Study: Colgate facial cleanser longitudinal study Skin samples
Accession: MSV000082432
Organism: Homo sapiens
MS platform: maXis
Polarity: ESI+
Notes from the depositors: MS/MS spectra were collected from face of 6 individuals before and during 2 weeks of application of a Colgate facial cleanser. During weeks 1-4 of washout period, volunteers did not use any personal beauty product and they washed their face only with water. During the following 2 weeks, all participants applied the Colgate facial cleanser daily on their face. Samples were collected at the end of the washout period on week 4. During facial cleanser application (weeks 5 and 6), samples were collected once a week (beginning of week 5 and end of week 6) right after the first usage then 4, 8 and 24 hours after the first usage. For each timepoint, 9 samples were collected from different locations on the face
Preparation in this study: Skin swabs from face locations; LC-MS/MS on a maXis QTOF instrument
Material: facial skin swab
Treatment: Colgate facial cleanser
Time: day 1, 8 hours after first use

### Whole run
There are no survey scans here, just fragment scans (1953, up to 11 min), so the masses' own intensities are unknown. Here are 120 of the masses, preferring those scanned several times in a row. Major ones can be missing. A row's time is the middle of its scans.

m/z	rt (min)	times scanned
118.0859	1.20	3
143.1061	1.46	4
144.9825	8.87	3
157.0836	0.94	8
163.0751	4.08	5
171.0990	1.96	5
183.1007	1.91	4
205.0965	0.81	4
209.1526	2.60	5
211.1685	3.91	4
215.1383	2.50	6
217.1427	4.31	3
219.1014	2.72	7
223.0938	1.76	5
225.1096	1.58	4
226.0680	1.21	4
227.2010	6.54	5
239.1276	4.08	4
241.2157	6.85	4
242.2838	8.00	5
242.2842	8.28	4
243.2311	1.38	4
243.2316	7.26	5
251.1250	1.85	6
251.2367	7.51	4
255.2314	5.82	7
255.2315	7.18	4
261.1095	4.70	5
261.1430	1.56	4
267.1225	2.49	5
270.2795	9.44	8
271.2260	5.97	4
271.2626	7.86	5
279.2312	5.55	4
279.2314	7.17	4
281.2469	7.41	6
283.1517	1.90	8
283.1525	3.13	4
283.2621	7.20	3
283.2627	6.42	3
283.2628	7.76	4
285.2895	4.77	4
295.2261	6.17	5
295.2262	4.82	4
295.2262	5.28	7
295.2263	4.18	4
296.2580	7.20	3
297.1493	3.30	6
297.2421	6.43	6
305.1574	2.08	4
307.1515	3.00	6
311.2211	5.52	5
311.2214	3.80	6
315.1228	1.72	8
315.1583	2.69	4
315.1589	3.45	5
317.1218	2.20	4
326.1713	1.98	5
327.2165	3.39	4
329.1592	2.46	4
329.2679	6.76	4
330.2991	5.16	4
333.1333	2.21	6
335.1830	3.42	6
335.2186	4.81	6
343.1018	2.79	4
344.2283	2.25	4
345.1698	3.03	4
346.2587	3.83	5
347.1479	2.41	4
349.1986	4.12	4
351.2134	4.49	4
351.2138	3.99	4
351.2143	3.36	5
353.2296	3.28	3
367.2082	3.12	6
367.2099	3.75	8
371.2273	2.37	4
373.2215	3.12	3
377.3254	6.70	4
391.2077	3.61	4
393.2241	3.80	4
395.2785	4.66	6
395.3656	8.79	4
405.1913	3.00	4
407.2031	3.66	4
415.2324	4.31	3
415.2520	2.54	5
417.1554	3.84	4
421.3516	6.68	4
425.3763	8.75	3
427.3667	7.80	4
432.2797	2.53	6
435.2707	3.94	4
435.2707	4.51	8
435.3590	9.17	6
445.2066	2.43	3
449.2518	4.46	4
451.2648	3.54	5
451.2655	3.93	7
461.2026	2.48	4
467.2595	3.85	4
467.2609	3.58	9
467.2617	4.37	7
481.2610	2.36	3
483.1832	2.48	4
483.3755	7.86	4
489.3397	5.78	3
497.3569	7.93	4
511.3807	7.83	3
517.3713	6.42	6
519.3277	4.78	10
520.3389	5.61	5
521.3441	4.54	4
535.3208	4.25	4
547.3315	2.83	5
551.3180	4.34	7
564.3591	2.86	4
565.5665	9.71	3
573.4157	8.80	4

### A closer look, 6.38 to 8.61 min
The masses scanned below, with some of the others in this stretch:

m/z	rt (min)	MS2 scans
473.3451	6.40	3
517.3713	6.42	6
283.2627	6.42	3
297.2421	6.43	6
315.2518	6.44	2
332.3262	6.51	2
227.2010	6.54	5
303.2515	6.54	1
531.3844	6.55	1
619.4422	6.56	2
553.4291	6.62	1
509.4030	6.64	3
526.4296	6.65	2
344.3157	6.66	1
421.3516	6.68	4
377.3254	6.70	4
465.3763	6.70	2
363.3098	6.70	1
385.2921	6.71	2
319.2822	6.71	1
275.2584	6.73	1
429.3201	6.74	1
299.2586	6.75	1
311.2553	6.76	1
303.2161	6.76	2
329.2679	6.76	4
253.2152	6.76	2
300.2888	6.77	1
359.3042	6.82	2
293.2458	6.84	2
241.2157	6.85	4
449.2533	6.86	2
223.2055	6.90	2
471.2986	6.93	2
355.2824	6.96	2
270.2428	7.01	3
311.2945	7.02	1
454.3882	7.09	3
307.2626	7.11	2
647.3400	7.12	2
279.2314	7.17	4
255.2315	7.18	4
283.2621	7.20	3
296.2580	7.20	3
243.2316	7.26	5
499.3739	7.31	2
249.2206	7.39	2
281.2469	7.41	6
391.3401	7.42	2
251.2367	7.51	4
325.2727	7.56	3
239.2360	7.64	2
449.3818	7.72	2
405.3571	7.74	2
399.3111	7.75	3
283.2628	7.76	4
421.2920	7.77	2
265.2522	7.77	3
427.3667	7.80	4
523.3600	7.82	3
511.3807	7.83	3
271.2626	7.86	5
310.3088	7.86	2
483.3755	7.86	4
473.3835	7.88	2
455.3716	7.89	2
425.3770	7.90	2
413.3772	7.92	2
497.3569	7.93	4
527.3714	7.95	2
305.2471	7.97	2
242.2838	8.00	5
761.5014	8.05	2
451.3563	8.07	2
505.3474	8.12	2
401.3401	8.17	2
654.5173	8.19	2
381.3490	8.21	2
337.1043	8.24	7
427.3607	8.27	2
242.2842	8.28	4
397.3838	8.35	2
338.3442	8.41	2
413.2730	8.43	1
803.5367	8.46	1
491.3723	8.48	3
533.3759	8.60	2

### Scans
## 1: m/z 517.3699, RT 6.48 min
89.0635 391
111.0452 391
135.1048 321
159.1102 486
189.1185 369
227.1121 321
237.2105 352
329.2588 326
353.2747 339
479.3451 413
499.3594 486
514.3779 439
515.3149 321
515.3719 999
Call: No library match. Formula: undetermined. Mass differences fit H2O to 499.3594. By mass alone: 111.0452 C6H7O2+.

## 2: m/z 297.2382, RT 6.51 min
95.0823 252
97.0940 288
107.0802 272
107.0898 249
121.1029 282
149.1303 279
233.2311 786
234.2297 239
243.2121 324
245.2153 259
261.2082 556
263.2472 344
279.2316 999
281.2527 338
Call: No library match. Formula: undetermined. By mass alone: 107.0802 C3H11N2O2+.

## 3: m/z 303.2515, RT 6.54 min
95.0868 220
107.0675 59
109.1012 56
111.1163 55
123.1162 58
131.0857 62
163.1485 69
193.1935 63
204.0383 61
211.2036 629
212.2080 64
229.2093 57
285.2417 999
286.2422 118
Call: A weak lead: MG 14:0, C17H34O4, [M+H]+.
Fragment ions:
285.2417 C17H33O3+ (H2O lost)
211.2036 C14H27O+ (C3H8O3 lost)
193.1935 C14H25+
163.1485 C12H19+
131.0857 C10H11+
123.1162 C9H15+
111.1163 C8H15+
109.1012 C8H13+

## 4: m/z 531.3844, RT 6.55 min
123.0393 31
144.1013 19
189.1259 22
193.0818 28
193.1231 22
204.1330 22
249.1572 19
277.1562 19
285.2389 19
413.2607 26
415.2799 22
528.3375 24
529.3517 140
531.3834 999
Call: Ion formula probably C27H56NaO8+. This ion alone may not settle the call.

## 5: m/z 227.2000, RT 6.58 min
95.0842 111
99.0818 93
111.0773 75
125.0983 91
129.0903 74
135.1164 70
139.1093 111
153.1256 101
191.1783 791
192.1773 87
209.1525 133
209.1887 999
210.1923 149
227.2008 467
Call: Likely formula C14H26O2 ([M+H]+, ion C14H27O2+). A better scan would help confirm this.
Fragment ions:
227.2008 precursor
209.1887 C14H25O+ (H2O lost)
191.1783 C14H23+ (2 H2O lost)
129.0903 C7H13O2+ (C7H14 lost)
95.0842 C7H11+
Candidates for C14H26O2 [M+H]+, with the chance of each:
delta-Tetradecalactone, CCCCCCCCCC1CCCC(=O)O1 17%
not listed 83%

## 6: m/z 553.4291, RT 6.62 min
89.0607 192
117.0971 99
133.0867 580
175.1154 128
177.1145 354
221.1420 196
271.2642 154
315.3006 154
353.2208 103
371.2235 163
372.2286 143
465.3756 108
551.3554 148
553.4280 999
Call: Ion formula probably C29H61O9+.

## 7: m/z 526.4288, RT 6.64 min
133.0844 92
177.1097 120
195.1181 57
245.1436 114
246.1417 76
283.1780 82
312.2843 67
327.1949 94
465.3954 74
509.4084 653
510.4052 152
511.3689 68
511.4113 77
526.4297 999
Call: Ion formula probably C27H60NO8+. This ion alone may not settle the call.

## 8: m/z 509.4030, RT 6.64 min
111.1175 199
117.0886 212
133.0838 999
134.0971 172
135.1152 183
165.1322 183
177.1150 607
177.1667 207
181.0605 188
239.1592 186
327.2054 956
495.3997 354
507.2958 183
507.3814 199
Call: Ion formula probably C27H57O8+. A better scan would help confirm this. Much of the strong signal is not assigned to this ion.

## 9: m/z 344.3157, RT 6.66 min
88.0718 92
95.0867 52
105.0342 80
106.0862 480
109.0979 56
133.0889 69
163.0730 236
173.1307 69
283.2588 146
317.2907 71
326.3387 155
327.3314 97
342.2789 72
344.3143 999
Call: Likely formula C20H41NO3 ([M+H]+, ion C20H42NO3+).

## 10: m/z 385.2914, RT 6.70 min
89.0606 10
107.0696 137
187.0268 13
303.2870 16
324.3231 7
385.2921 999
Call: [M+Na]+ of C20H42O5; a weak lead is 3,6,9,12-Tetraoxatetracosan-1-ol, CCCCCCCCCCCCOCCOCCOCCOCCO or something close to it. Likely class: Organooxygen compounds. This ion alone may not settle the call.
Fragment ions:
385.2921 precursor
303.2870 C18H39O3+ (C2H3NaO2 lost)
107.0696 C4H11O3+

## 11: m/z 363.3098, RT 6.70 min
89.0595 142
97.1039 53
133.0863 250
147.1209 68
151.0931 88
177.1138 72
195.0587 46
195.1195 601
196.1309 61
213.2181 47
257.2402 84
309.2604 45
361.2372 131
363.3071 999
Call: Appears at about the same time as scan 10, and the two masses fit one molecule, C20H42O5, as [M+Na]+ there and [M+H]+ here. That would make the ion C20H43O5+.

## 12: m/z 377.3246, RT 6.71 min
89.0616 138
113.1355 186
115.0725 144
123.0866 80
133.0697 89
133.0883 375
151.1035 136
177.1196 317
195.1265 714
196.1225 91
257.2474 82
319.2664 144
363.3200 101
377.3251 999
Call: Likely formula C21H44O5 ([M+H]+, ion C21H45O5+). Much of the strong signal is not assigned to this ion.

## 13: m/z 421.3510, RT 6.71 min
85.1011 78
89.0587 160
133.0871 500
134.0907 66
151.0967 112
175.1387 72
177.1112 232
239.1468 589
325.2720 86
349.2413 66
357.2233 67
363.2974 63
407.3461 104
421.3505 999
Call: Likely formula C23H48O6 ([M+H]+, ion C23H49O6+).
Fragment ions:
421.3505 precursor
325.2720 C20H37O3+
239.1468 C10H23O6+
151.0967 C6H15O4+
85.1011 C6H13+
Candidates for C23H48O6 [M+H]+, with the chance of each:
2-[2-[2-[2-(2-tridecoxyethoxy)ethoxy]ethoxy]ethoxy]ethanol, CCCCCCCCCCCCCOCCOCCOCCOCCOCCO 9%
CCCCCCCOCCOCCOCCOCCOCCOCCCCCC 4%
not listed 87%

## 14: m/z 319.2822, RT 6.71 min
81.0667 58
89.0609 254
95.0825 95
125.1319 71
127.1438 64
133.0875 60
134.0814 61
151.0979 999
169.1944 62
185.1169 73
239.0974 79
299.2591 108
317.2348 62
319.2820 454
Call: The ion is C18H39O4+. A better scan would help confirm this.

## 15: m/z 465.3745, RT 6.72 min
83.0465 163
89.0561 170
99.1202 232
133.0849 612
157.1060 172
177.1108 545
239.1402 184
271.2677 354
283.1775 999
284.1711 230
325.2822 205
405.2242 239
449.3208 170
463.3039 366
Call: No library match. Formula: undetermined.

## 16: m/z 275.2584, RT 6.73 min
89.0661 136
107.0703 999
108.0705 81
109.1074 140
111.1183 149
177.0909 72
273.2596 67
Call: [M+H]+ of C16H34O3; a weak lead is 2-(2-dodecoxyethoxy)ethanol, CCCCCCCCCCCCOCCOCCO or something close to it. A better scan would help confirm this.
Fragment ions:
107.0703 C4H11O3+

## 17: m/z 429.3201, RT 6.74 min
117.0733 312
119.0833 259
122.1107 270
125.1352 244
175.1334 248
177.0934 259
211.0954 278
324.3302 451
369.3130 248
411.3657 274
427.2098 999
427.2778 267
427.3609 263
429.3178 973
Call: Ion formula probably C22H46NaO6+. This ion alone may not settle the call. Much of the strong signal is not assigned to this ion.

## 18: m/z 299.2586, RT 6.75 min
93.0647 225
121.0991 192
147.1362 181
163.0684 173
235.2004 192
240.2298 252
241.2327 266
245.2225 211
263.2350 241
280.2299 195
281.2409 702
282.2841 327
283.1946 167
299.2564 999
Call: Ion formula probably C18H35O3+. A better scan would help confirm this. Much of the strong signal is not assigned to this ion.

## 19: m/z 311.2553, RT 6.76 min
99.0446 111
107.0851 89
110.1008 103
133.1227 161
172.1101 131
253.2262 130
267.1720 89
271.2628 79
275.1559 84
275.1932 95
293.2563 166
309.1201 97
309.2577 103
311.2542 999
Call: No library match. Formula: undetermined. By mass alone: 133.1227 C7H17O2+, 107.0851 C8H11+, 99.0446 C5H7O2+.

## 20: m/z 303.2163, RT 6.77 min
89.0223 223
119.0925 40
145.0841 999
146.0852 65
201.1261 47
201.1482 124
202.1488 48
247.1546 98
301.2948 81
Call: Ion formula probably C16H31O5+. A better scan would help confirm this. Much of the strong signal is not assigned to this ion.

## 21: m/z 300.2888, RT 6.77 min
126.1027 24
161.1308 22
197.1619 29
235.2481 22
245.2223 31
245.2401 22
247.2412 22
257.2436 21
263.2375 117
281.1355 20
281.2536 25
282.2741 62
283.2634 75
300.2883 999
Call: The ion is C18H38NO2+.

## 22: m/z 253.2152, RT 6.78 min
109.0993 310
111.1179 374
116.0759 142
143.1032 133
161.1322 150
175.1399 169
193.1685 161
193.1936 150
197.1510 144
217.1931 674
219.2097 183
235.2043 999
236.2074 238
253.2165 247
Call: The ion is C16H29O2+.

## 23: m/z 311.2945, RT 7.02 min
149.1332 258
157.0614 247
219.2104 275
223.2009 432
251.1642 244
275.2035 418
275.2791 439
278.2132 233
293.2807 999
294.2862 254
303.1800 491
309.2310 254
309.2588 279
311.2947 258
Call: The ion is C20H39O2+. Much of the strong signal is not assigned to this ion.

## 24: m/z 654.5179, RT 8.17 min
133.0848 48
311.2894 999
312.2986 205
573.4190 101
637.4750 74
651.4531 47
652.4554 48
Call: Ion formula probably C34H72NO10+. A better scan would help confirm this. Much of the strong signal is not assigned to this ion.

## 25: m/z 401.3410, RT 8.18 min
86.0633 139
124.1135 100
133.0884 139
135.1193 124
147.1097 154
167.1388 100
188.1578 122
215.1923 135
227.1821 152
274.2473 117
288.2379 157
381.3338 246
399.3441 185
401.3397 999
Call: Ion formula probably C27H45O2+. Much of the strong signal is not assigned to this ion.

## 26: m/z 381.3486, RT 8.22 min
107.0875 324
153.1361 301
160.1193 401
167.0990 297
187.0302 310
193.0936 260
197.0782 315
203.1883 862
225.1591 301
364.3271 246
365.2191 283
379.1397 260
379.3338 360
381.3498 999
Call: Ion formula probably C28H45+. A better scan would help confirm this. Much of the strong signal is not assigned to this ion.

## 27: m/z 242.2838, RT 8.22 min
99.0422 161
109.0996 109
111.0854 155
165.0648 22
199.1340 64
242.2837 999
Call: The ion is C16H36N+.

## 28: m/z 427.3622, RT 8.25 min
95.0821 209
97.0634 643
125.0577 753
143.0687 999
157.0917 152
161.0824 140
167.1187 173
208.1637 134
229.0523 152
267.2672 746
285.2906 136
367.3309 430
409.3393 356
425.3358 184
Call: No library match. Ranked ion formulas (unconfirmed): C23H47N4O3+ 0.12. By mass alone: 167.1187 C9H15N2O+.

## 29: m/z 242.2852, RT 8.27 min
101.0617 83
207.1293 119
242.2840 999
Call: The ion is C16H36N+. A better scan would help confirm this.

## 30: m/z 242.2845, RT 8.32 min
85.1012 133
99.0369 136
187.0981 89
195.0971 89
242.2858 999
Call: The ion is C16H36N+.

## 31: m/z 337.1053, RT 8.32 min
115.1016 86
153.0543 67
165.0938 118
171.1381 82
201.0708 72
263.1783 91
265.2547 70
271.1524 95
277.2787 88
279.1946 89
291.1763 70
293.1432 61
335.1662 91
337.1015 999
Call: Ion formula probably C18H18NaO5+. A better scan would help confirm this.

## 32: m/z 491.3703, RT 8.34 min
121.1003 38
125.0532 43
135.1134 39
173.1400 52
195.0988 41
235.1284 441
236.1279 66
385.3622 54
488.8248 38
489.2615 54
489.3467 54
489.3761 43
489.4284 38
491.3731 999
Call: Ion formula probably C28H52NaO5+.
Fragment ions:
491.3731 precursor
235.1284 C12H20NaO3+
195.0988 C9H16NaO3+
121.1003 C9H13+

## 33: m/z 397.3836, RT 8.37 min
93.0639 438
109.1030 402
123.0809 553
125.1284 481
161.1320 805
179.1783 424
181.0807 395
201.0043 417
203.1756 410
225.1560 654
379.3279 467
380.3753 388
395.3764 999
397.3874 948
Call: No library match. Formula: undetermined. By mass alone: 161.1320 C12H17+.

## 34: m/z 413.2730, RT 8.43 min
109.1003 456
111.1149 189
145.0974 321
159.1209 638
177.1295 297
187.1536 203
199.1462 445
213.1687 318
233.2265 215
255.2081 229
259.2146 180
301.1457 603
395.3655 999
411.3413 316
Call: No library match. Formula: undetermined.

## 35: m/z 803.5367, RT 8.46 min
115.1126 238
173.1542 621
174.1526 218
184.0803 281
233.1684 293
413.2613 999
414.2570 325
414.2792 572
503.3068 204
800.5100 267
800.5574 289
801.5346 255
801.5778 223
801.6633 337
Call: The ion is C48H76NaO8+. A better scan would help confirm this.

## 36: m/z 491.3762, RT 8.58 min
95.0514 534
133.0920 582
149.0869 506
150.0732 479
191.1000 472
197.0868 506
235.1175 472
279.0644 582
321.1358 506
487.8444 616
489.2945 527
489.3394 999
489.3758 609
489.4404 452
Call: Ion formula probably C30H51O5+. A better scan would help confirm this. Much of the strong signal is not assigned to this ion.

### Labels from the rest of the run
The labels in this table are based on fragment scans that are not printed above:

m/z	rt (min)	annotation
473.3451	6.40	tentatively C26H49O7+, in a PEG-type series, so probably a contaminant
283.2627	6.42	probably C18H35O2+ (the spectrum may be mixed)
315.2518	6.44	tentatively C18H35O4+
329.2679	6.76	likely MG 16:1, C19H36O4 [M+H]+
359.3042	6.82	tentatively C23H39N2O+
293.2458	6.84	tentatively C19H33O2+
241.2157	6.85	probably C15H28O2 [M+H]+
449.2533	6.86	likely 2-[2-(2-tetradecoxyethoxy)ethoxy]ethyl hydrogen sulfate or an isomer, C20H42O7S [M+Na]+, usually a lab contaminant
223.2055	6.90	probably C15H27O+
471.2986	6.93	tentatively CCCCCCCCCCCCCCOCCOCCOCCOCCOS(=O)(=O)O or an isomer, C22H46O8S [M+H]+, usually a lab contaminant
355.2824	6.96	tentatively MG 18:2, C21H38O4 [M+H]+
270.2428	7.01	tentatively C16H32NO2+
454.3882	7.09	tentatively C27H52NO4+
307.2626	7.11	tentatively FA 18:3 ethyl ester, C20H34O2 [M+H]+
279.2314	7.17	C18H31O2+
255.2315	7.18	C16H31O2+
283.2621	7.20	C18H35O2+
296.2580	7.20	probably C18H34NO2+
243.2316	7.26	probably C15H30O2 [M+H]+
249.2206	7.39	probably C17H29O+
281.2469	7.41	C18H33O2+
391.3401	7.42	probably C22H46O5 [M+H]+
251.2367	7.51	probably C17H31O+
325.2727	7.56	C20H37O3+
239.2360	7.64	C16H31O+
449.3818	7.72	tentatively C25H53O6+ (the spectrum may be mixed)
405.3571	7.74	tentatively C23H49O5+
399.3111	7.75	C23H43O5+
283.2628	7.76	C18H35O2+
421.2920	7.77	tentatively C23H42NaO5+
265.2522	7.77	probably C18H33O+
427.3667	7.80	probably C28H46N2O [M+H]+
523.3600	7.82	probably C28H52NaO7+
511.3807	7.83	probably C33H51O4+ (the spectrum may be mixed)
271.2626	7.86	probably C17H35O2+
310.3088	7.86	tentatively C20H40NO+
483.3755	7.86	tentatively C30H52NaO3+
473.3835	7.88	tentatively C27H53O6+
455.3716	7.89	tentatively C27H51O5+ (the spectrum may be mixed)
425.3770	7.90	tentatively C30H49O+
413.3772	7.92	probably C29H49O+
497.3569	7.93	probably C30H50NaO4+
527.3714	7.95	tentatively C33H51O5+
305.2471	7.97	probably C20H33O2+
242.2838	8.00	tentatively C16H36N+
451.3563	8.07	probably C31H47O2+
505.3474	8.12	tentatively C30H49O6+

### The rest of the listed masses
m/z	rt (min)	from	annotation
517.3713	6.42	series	probably an ethoxylated polymer, one of a series with steps of C2H4O
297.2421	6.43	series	probably an ethoxylated polymer, one of a series with steps of C2H4O
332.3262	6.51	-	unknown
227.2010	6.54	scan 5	probably C14H26O2 [M+H]+
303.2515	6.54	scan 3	tentatively MG 14:0, C17H34O4 [M+H]+
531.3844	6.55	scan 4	tentatively C27H56NaO8+
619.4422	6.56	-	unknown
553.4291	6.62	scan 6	tentatively C29H61O9+, in a PEG-type series, so probably a contaminant
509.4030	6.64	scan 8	tentatively C27H57O8+ (the spectrum may be mixed), in a PEG-type series, so probably a contaminant
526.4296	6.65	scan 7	tentatively C27H60NO8+
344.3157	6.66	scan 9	probably C20H41NO3 [M+H]+
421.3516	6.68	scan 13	probably C23H48O6 [M+H]+, in a PEG-type series, so probably a contaminant
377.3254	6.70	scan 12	probably C21H44O5 [M+H]+ (the spectrum may be mixed), in a PEG-type series, so probably a contaminant
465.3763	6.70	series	probably an ethoxylated polymer, one of a series with steps of C2H4O
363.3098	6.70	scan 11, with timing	probably [M+H]+ of the molecule that gives 385.2921 (tentatively 3,6,9,12-Tetraoxatetracosan-1-ol or an isomer), usually a lab contaminant
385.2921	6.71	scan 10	tentatively 3,6,9,12-Tetraoxatetracosan-1-ol or an isomer, C20H42O5 [M+Na]+, usually a lab contaminant
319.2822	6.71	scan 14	probably C18H39O4+
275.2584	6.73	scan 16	tentatively 2-(2-dodecoxyethoxy)ethanol or an isomer, C16H34O3 [M+H]+, usually a lab contaminant
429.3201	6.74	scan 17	tentatively C22H46NaO6+ (the spectrum may be mixed), in a PEG-type series, so probably a contaminant
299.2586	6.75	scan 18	tentatively C18H35O3+ (the spectrum may be mixed)
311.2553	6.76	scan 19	unknown
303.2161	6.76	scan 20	tentatively C16H31O5+ (the spectrum may be mixed)
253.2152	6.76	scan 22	probably C16H29O2+, in a PEG-type series, so probably a contaminant
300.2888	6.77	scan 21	probably C18H38NO2+
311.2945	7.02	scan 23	probably C20H39O2+ (the spectrum may be mixed)
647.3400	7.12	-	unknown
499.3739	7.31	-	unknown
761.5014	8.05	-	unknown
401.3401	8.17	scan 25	tentatively C27H45O2+ (the spectrum may be mixed)
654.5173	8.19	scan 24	tentatively C34H72NO10+ (the spectrum may be mixed)
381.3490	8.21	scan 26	tentatively C28H45+ (the spectrum may be mixed)
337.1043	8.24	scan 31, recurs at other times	tentatively C18H18NaO5+ (perhaps background, or a peak's tail)
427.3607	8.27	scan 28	unknown
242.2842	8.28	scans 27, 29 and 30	probably C16H36N+
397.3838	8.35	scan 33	unknown
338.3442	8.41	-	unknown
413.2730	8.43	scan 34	unknown
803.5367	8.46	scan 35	probably C48H76NaO8+
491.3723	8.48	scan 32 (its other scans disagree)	tentatively C28H52NaO5+
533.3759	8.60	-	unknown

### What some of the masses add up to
- At 6.71 min, 2 masses probably come from one molecule, tentatively 3,6,9,12-Tetraoxatetracosan-1-ol or an isomer (C20H42O5), usually a lab contaminant: 385.2921 [M+Na]+ and 363.3098 [M+H]+.